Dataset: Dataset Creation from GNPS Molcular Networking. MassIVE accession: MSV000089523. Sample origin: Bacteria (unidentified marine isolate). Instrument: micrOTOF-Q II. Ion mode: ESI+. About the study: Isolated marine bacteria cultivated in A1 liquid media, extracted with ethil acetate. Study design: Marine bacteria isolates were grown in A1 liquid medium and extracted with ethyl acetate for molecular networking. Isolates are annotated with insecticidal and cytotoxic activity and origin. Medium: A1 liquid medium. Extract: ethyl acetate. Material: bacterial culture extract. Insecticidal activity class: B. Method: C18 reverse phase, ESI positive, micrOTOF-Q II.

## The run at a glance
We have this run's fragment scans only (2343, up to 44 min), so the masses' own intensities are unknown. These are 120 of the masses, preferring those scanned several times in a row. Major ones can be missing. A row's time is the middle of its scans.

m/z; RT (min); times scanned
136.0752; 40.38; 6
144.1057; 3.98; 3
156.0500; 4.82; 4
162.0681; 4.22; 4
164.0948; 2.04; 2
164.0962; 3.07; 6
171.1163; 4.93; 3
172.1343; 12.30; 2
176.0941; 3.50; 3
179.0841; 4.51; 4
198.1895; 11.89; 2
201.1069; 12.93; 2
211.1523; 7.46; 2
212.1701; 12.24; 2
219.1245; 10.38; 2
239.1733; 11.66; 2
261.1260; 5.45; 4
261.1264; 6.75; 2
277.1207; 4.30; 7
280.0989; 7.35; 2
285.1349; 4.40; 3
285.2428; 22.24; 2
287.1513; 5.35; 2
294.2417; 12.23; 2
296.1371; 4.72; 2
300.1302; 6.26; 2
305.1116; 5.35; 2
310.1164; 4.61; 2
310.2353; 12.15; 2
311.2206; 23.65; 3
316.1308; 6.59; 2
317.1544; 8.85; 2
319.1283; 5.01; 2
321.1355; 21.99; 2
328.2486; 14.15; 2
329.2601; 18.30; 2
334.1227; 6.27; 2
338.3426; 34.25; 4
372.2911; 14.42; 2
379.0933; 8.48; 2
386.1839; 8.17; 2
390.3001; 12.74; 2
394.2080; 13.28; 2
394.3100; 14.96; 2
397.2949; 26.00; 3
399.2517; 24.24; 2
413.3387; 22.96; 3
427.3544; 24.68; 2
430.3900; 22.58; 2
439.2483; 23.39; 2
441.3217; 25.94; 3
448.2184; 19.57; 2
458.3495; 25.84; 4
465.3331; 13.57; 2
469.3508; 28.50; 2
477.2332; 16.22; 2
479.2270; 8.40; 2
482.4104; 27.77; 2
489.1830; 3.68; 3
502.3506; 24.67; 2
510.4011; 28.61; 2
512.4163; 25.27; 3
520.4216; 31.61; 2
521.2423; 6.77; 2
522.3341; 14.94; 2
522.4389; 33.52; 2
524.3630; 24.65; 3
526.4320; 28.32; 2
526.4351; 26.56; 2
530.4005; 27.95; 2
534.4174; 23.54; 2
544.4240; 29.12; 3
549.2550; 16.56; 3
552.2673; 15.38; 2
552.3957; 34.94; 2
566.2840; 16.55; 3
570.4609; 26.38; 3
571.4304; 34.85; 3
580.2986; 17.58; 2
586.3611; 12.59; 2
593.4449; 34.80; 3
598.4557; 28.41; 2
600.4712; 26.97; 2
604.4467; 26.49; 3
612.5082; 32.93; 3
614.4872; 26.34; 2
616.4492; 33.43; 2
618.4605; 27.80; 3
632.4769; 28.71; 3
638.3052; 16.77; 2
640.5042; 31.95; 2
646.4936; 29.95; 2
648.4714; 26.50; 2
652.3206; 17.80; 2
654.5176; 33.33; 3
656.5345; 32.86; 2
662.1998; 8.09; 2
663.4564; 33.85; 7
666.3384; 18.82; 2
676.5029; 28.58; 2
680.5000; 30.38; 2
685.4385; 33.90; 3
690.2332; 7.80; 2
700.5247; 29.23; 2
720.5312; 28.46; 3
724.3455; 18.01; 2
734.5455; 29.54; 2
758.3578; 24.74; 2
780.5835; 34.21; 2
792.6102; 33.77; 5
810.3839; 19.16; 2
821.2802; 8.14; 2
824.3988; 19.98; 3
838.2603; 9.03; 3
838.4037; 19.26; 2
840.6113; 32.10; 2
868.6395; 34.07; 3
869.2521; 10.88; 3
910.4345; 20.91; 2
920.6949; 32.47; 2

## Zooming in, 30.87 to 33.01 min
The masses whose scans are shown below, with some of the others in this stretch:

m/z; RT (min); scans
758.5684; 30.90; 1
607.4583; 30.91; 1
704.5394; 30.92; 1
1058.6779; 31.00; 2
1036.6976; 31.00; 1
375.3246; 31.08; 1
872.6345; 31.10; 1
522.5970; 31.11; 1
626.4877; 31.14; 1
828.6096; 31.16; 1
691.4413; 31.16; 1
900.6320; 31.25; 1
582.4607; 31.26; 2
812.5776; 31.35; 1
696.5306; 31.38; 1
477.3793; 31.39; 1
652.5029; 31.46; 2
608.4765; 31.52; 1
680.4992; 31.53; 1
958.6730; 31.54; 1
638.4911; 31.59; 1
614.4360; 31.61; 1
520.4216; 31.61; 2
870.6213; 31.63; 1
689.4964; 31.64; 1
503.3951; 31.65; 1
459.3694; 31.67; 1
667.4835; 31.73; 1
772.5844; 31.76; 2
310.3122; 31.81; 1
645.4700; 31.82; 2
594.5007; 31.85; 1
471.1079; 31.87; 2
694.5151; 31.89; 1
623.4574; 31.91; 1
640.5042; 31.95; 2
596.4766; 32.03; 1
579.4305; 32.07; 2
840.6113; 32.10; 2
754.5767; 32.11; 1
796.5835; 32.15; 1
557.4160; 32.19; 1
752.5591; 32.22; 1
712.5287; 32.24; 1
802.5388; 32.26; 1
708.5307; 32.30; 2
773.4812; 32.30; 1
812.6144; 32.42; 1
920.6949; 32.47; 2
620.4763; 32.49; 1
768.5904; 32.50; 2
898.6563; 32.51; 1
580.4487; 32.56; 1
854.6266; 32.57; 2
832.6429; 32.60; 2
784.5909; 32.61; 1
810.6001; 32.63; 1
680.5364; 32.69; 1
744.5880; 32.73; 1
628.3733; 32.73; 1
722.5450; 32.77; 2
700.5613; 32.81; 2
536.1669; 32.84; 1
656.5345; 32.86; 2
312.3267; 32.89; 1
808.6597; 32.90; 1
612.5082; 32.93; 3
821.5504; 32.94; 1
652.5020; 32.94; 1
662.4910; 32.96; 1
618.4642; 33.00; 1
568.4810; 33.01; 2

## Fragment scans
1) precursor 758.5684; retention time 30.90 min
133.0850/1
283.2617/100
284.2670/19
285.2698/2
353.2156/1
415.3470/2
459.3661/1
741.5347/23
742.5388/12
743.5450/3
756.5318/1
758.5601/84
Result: Mass differences fit NH3 to 741.5347. Ranked ion formulas (unconfirmed): C42H81NO8P+ 0.22. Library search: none.

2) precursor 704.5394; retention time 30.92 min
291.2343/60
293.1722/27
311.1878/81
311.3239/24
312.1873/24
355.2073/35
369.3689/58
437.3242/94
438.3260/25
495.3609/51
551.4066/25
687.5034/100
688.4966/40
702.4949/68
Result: Mass differences fit NH3 to 687.5034. No formula scored well. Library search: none.

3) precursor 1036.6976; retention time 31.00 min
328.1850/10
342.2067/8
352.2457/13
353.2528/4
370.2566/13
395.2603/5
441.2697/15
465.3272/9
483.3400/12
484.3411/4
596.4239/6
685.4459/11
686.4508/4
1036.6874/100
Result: [M+H]+ of C53H93N7O13; a weak lead is Pumilacidin B, CC(C)CCCCCCCCCC1CC(=O)NC(CCC(=O)O)C(=O)NC(CC(C)C)C(=O)NC(CC(C)C)C(=O)NC(CC(C)C)C(=O)NC(CC(=O)O)C(=O)NC(CC(C)C)C(=O)NC(C(C)C)C(=O)O1 or something close to it. Confidence 0.51.

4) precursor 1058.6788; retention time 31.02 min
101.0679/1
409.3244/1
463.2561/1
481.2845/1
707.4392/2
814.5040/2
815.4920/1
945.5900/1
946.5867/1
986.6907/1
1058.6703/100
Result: Elutes with scan 3, and together they fit one molecule, C53H93N7O13, as [M+H]+ there and [M+Na]+ here. Going by this scan only: [M+Na]+ of C53H93N7O13; a weak lead is Surfactin C, CC(C)CCCCCCCCCC1CC(O)=NC(CCC(=O)O)C(O)=NC(CC(C)C)C(O)=NC(CC(C)C)C(O)=NC(C(C)C)C(O)=NC(CC(=O)O)C(O)=NC(CC(C)C)C(O)=NC(CC(C)C)C(=O)O1 or something close to it. Confidence 0.52.

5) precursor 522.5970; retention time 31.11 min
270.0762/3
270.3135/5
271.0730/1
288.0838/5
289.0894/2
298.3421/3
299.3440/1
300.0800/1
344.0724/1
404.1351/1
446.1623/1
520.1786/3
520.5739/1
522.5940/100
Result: Ion formula probably C36H76N+.

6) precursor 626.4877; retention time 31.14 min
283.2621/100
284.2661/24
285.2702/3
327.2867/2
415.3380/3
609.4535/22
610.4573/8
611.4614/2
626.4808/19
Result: [M+NH4]+ of C32H64O10; probably CCCCCCCCCCCCCCCC(=O)OCCOCCOCCOCCOCCOCCOCCOCCO or a near isomer. Confidence 0.73.
Peak assignments:
  283.2621 C18H35O2+
  609.4535 C32H65O10+ (loss of NH3)
  626.4808 C32H68NO10+ precursor

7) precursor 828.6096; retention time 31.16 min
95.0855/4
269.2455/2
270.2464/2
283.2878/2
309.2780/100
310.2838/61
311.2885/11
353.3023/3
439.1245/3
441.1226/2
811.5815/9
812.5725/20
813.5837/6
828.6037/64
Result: Composition C42H86NO14+; not identified further. Confidence 0.93.
Peak assignments:
  309.2780 C20H37O2+
  811.5815 C42H83O14+ (loss of NH3)
  812.5725 C41H82NO14+ (loss of CH4)
  828.6037 C42H86NO14+ precursor

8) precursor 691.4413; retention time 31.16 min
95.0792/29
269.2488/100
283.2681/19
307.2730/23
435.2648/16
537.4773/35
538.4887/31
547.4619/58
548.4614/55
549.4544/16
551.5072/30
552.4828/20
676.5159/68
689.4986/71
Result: Ion formula probably C34H68KO11+. Another ion of the same compound would help confirm this.

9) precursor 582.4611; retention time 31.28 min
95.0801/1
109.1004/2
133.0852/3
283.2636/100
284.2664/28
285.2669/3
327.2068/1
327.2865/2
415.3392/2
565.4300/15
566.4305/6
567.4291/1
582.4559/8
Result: [M+NH4]+ of C30H60O9; probably CCCCCCCCCCCCCCCC(=O)OCCOCCOCCOCCOCCOCCOCCO or a near isomer. Confidence 0.74.
Peak assignments:
  283.2636 C18H35O2+
  565.4300 C30H61O9+ (loss of NH3)
  582.4559 C30H64NO9+ precursor

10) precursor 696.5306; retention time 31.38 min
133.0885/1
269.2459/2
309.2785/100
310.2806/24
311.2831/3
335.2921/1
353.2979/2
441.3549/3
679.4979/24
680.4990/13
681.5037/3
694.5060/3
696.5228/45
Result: [M+NH4]+ of C36H70O11; a weak lead is CCCCCCCCC=CCCCCCCCC(=O)OCCOCCOCCOCCOCCOCCOCCOCCOCCO or something close to it. Confidence 0.57.
Peak assignments:
  309.2785 C20H37O2+
  679.4979 C36H71O11+ (loss of NH3)
  680.4990 C35H70NO11+ (loss of CH4)
  696.5228 C36H74NO11+ precursor

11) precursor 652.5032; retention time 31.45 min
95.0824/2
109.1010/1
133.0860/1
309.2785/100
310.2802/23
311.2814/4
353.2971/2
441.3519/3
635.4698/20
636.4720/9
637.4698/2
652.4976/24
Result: [M+NH4]+ of C34H66O10; a weak lead is CCCCCCCCC=CCCCCCCCC(=O)OCCOCCOCCOCCOCCOCCOCCOCCO or something close to it. Confidence 0.61. Likely class: Fatty Acyls.
Peak assignments:
  309.2785 C20H37O2+
  635.4698 C34H67O10+ (loss of NH3)
  652.4976 C34H70NO10+ precursor

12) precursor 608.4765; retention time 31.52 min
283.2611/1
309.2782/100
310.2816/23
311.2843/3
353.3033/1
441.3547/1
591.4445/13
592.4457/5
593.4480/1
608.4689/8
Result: C32H66NO9+; most likely C32H62O9 as [M+NH4]+. No structure assigned. Confidence 0.97.
Peak assignments:
  309.2782 C20H37O2+
  591.4445 C32H63O9+ (loss of NH3)
  608.4689 C32H66NO9+ precursor
Possible structures for C32H62O9 [M+NH4]+ (probability):
  CCCCCCCCC=CCCCCCCCC(=O)OCCOCCOCCOCCOCCOCCOCCO (in silico) 0.16
  other 0.84

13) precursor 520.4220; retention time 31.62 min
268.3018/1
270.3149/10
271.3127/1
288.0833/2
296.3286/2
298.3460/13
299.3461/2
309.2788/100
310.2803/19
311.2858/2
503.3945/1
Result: C28H58NO7+; most likely C28H54O7 as [M+NH4]+. No structure assigned. Some main peaks are unassigned, so the spectrum may be mixed.

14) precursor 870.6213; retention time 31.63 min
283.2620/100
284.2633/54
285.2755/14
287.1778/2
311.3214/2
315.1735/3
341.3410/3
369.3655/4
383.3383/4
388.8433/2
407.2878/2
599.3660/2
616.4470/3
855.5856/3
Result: Ion formula probably C48H89NO10P+.
Peak assignments:
  283.2620 C18H35O2+
  285.2755 C18H37O2+

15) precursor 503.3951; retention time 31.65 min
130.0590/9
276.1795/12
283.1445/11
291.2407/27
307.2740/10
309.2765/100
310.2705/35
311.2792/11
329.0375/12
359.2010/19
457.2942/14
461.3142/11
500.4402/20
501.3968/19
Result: Composition C28H55O7+; not identified further. Another ion of the same compound would help confirm this.

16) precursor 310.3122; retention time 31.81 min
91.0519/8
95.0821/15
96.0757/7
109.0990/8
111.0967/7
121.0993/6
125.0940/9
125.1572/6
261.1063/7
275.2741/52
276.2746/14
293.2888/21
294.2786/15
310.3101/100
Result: Ion formula probably C20H40NO+.

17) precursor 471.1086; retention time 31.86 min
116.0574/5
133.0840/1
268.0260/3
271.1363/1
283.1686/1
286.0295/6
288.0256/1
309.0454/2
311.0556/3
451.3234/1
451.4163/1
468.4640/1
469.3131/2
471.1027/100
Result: Mass differences fit C8H13NO5 to 268.0260. No formula scored well. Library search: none.

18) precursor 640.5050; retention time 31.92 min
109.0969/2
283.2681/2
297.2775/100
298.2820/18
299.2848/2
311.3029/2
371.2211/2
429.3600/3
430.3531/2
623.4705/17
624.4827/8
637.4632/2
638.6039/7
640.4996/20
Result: C33H70NO10+; most likely C33H66O10 as [M+NH4]+. No structure assigned. Confidence 0.86.
Peak assignments:
  297.2775 C19H37O2+
  623.4705 C33H67O10+ (loss of NH3)
  640.4996 C33H70NO10+ precursor
Possible structures for C33H66O10 [M+NH4]+ (probability):
  CCCCCCCCCCCCCCCCC(=O)OCCOCCOCCOCCOCCOCCOCCOCCO (in silico) 0.20
  other 0.80

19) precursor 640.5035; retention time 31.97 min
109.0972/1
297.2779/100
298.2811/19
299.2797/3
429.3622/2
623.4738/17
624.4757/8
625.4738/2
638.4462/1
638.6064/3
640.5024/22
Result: C33H70NO10+; most likely C33H66O10 as [M+NH4]+. No structure assigned. Confidence 0.86. Likely class: Fatty Acyls.
Peak assignments:
  297.2779 C19H37O2+
  623.4738 C33H67O10+ (loss of NH3)
  640.5024 C33H70NO10+ precursor
Possible structures for C33H66O10 [M+NH4]+ (probability):
  CCCCCCCCCCCCCCCCC(=O)OCCOCCOCCOCCOCCOCCOCCOCCO (in silico) 0.20
  other 0.80

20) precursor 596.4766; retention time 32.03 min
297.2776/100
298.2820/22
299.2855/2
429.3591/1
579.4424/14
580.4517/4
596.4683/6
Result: Mass differences fit NH3 to 579.4424. Ranked ion formulas (unconfirmed): C37H62N3O3+ 0.08. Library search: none.

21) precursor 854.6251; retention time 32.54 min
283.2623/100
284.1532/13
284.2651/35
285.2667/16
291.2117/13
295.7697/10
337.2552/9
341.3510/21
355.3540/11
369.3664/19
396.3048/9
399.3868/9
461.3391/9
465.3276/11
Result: Ion formula probably C42H89NNaO14+. Another ion of the same compound would help confirm this. Confidence 0.52.
Peak assignments:
  283.2623 C18H35O2+
  291.2117 C22H27+
  337.2552 C17H37O6+
  355.3540 C23H47O2+

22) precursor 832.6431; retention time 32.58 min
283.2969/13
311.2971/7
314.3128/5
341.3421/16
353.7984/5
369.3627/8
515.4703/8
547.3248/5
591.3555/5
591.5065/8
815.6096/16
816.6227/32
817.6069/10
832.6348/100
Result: Ion formula probably C42H90NO14+. This scan alone may not settle the call. Confidence 0.76.
Peak assignments:
  283.2969 C19H39O+
  341.3421 C22H45O2+
  547.3248 C24H51O13+
  591.3555 C26H55O14+
  815.6096 C42H87O14+ (loss of NH3)
  832.6348 C42H90NO14+ precursor

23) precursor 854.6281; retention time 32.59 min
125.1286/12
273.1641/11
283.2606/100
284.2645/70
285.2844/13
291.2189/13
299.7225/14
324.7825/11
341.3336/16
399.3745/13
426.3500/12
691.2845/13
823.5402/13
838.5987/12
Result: Ion formula probably C42H89NNaO14+. Another ion of the same compound would help confirm this.

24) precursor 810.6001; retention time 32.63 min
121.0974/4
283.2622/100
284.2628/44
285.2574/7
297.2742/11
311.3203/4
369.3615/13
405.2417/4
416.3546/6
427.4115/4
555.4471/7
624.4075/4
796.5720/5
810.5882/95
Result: Ion formula probably C40H85NNaO13+. Another ion of the same compound would help confirm this. Confidence 0.58.
Peak assignments:
  283.2622 C18H35O2+
  285.2574 C21H33+
  297.2742 C19H37O2+
  416.3546 C27H46NO2+
  427.4115 C27H55O3+
  810.5882 C40H85NNaO13+ precursor

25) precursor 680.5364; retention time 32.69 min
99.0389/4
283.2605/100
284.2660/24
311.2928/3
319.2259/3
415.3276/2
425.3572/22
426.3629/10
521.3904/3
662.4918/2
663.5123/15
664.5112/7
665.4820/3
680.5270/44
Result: Ranked ion formulas (unconfirmed): C42H70N3O4+ 0.19. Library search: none.

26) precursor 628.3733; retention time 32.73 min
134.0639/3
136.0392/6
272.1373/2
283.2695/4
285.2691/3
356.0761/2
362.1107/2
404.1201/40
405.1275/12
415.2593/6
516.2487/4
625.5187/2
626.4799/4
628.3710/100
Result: [M+H]+ of C38H49N3O5; probably Bemotrizinol, CCCCC(CC)COc1ccc(-c2nc(-c3ccc(OC)cc3)nc(-c3ccc(OCC(CC)CCCC)cc3O)n2)c(O)c1 or a near isomer. Confidence 0.90.
Peak assignments:
  136.0392 C7H6NO2+
  272.1373 C15H18N3O2+
  362.1107 C20H16N3O4+
  404.1201 C22H18N3O5+
  516.2487 C30H34N3O5+
  628.3710 C38H50N3O5+ precursor
Possible structures for C38H49N3O5 [M+H]+ (probability):
  Bemotrizinol, CCCCC(CC)COc1ccc(-c2nc(-c3ccc(OC)cc3)nc(-c3ccc(OCC(CC)CCCC)cc3O)n2)c(O)c1 0.13
  CCCCC(CC)COc1cc(O)cc(-c2nc(-c3ccc(OC)cc3)nc(-c3ccc(OCC(CC)CCCC)cc3O)n2)c1 0.04
  CCC(CC)CC(C)Oc1ccc(-c2nc(-c3ccc(OC)cc3)nc(-c3ccc(OC(C)CC(CC)CC)cc3O)n2)c(O)c1 0.03
  other 0.80

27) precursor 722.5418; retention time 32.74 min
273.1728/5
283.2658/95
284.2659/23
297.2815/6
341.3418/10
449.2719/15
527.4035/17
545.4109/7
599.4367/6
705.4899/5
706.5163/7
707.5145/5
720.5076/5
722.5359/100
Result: Ion formula probably C36H77NNaO11+. Another ion of the same compound would help confirm this.

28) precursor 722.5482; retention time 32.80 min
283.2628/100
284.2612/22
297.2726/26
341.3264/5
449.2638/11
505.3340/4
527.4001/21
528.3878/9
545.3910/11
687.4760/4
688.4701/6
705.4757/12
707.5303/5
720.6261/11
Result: Ion formula probably C36H77NNaO11+. Another ion of the same compound would help confirm this. Confidence 0.81.
Peak assignments:
  283.2628 C18H35O2+

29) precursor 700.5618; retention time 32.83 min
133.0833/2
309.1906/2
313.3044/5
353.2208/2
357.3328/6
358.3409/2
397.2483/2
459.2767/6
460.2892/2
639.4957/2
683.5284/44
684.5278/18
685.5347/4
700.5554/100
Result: Ion formula probably C36H78NO11+. Confidence 0.89.
Peak assignments:
  309.1906 C14H29O7+
  357.3328 C22H45O3+
  459.2767 C20H43O11+
  683.5284 C36H75O11+ (loss of NH3)
  684.5278 C35H74NO11+ (loss of CH4)
  700.5554 C36H78NO11+ precursor

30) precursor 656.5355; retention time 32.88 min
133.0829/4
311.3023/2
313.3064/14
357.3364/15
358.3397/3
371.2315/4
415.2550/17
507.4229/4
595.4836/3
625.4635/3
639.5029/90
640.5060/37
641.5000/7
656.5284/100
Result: [M+NH4]+ of C34H70O10; a weak lead is CCCCCCCCCCCCCCCCOCCOCCOCCOCCOCCOCCOCCOCCOCCO or something close to it. Confidence 0.51.
Peak assignments:
  313.3064 C20H41O2+
  357.3364 C22H45O3+
  415.2550 C18H39O10+
  507.4229 C28H59O7+
  639.5029 C34H71O10+ (loss of NH3)
  656.5284 C34H74NO10+ precursor

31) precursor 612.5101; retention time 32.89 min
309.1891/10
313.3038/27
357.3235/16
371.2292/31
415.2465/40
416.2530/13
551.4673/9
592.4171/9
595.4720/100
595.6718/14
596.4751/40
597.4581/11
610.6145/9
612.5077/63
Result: Ion formula probably C32H70NO9+. This scan alone may not settle the call. Confidence 0.79.
Peak assignments:
  309.1891 C14H29O7+
  371.2292 C16H35O9+
  595.4720 C32H67O9+ (loss of NH3)
  612.5077 C32H70NO9+ precursor

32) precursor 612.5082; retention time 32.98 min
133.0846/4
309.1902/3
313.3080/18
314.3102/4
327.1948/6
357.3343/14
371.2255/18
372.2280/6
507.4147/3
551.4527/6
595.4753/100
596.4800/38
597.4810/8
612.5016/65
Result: [M+NH4]+ of C32H66O9; a weak lead is CCCCCCCCCCCCCCCCOCCOCCOCCOCCOCCOCCOCCOCCO or something close to it. Confidence 0.58.
Peak assignments:
  313.3080 C20H41O2+
  371.2255 C16H35O9+
  551.4527 C30H63O8+ (loss of C2H7NO)
  595.4753 C32H67O9+ (loss of NH3)
  612.5016 C32H70NO9+ precursor

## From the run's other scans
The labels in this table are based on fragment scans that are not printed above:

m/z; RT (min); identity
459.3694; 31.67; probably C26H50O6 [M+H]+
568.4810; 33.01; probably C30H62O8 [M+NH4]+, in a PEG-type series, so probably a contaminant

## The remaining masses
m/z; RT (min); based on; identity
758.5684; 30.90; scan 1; unlabelled
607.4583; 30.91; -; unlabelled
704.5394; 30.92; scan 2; unlabelled
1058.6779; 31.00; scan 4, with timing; tentatively Surfactin C or an isomer, C53H93N7O13 [M+Na]+, though it may just be [M+Na]+ of the molecule that gives 1036.6976 (tentatively Pumilacidin B or an isomer)
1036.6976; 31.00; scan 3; tentatively Pumilacidin B or an isomer, C53H93N7O13 [M+H]+
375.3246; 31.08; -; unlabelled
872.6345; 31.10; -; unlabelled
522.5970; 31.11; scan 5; tentatively C36H76N+
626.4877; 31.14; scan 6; likely CCCCCCCCCCCCCCCC(=O)OCCOCCOCCOCCOCCOCCOCCOCCO or an isomer, C32H64O10 [M+NH4]+, usually a lab contaminant
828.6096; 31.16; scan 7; C42H86NO14+
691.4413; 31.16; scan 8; tentatively C34H68KO11+
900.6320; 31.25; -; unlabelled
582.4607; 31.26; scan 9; likely CCCCCCCCCCCCCCCC(=O)OCCOCCOCCOCCOCCOCCOCCO or an isomer, C30H60O9 [M+NH4]+, usually a lab contaminant
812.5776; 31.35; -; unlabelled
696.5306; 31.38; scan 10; tentatively CCCCCCCCC=CCCCCCCCC(=O)OCCOCCOCCOCCOCCOCCOCCOCCOCCO or an isomer, C36H70O11 [M+NH4]+, usually a lab contaminant
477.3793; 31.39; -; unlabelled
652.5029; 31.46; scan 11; tentatively CCCCCCCCC=CCCCCCCCC(=O)OCCOCCOCCOCCOCCOCCOCCOCCO or an isomer, C34H66O10 [M+NH4]+, usually a lab contaminant
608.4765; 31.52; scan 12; probably C32H62O9 [M+NH4]+
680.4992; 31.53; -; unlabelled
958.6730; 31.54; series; probably an ethoxylated polymer, one of a series with steps of C2H4O
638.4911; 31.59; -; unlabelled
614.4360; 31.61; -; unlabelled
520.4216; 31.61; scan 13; probably C28H54O7 [M+NH4]+ (the spectrum may be mixed)
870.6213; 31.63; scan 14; tentatively C48H89NO10P+, in a PEG-type series, so probably a contaminant
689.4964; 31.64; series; probably an ethoxylated polymer, one of a series with steps of C2H4O
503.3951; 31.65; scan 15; probably C28H55O7+
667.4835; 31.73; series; probably an ethoxylated polymer, one of a series with steps of C2H4O
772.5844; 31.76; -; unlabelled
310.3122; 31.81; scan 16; tentatively C20H40NO+
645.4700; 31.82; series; probably an ethoxylated polymer, one of a series with steps of C2H4O
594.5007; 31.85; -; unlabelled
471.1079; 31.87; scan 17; unlabelled
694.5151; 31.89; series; probably an ethoxylated polymer, one of a series with steps of C2H4O
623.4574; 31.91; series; probably an ethoxylated polymer, one of a series with steps of C2H4O
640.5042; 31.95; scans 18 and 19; probably C33H66O10 [M+NH4]+
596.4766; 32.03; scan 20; unlabelled
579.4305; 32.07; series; probably an ethoxylated polymer, one of a series with steps of C2H4O
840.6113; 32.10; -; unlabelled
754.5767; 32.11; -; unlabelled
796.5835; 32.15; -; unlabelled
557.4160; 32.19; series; probably an ethoxylated polymer, one of a series with steps of C2H4O
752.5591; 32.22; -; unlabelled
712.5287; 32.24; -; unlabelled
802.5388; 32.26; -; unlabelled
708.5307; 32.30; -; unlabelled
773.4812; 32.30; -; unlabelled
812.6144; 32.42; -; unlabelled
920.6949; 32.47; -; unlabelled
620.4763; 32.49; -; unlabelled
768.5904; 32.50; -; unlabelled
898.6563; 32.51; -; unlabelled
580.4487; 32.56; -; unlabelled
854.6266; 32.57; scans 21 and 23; tentatively C42H89NNaO14+
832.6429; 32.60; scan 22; tentatively C42H90NO14+
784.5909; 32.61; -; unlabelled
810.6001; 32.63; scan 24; tentatively C40H85NNaO13+
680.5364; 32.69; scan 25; unlabelled
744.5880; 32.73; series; probably an ethoxylated polymer, one of a series with steps of C2H4O
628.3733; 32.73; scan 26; likely Bemotrizinol or an isomer, C38H49N3O5 [M+H]+, usually a lab contaminant
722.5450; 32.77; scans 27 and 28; tentatively C36H77NNaO11+
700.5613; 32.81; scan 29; tentatively C36H78NO11+, in a PEG-type series, so probably a contaminant
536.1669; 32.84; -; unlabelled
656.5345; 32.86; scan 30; tentatively CCCCCCCCCCCCCCCCOCCOCCOCCOCCOCCOCCOCCOCCOCCO or an isomer, C34H70O10 [M+NH4]+, usually a lab contaminant
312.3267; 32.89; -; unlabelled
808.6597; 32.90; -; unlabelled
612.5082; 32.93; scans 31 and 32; tentatively CCCCCCCCCCCCCCCCOCCOCCOCCOCCOCCOCCOCCOCCO or an isomer, C32H66O9 [M+NH4]+, usually a lab contaminant
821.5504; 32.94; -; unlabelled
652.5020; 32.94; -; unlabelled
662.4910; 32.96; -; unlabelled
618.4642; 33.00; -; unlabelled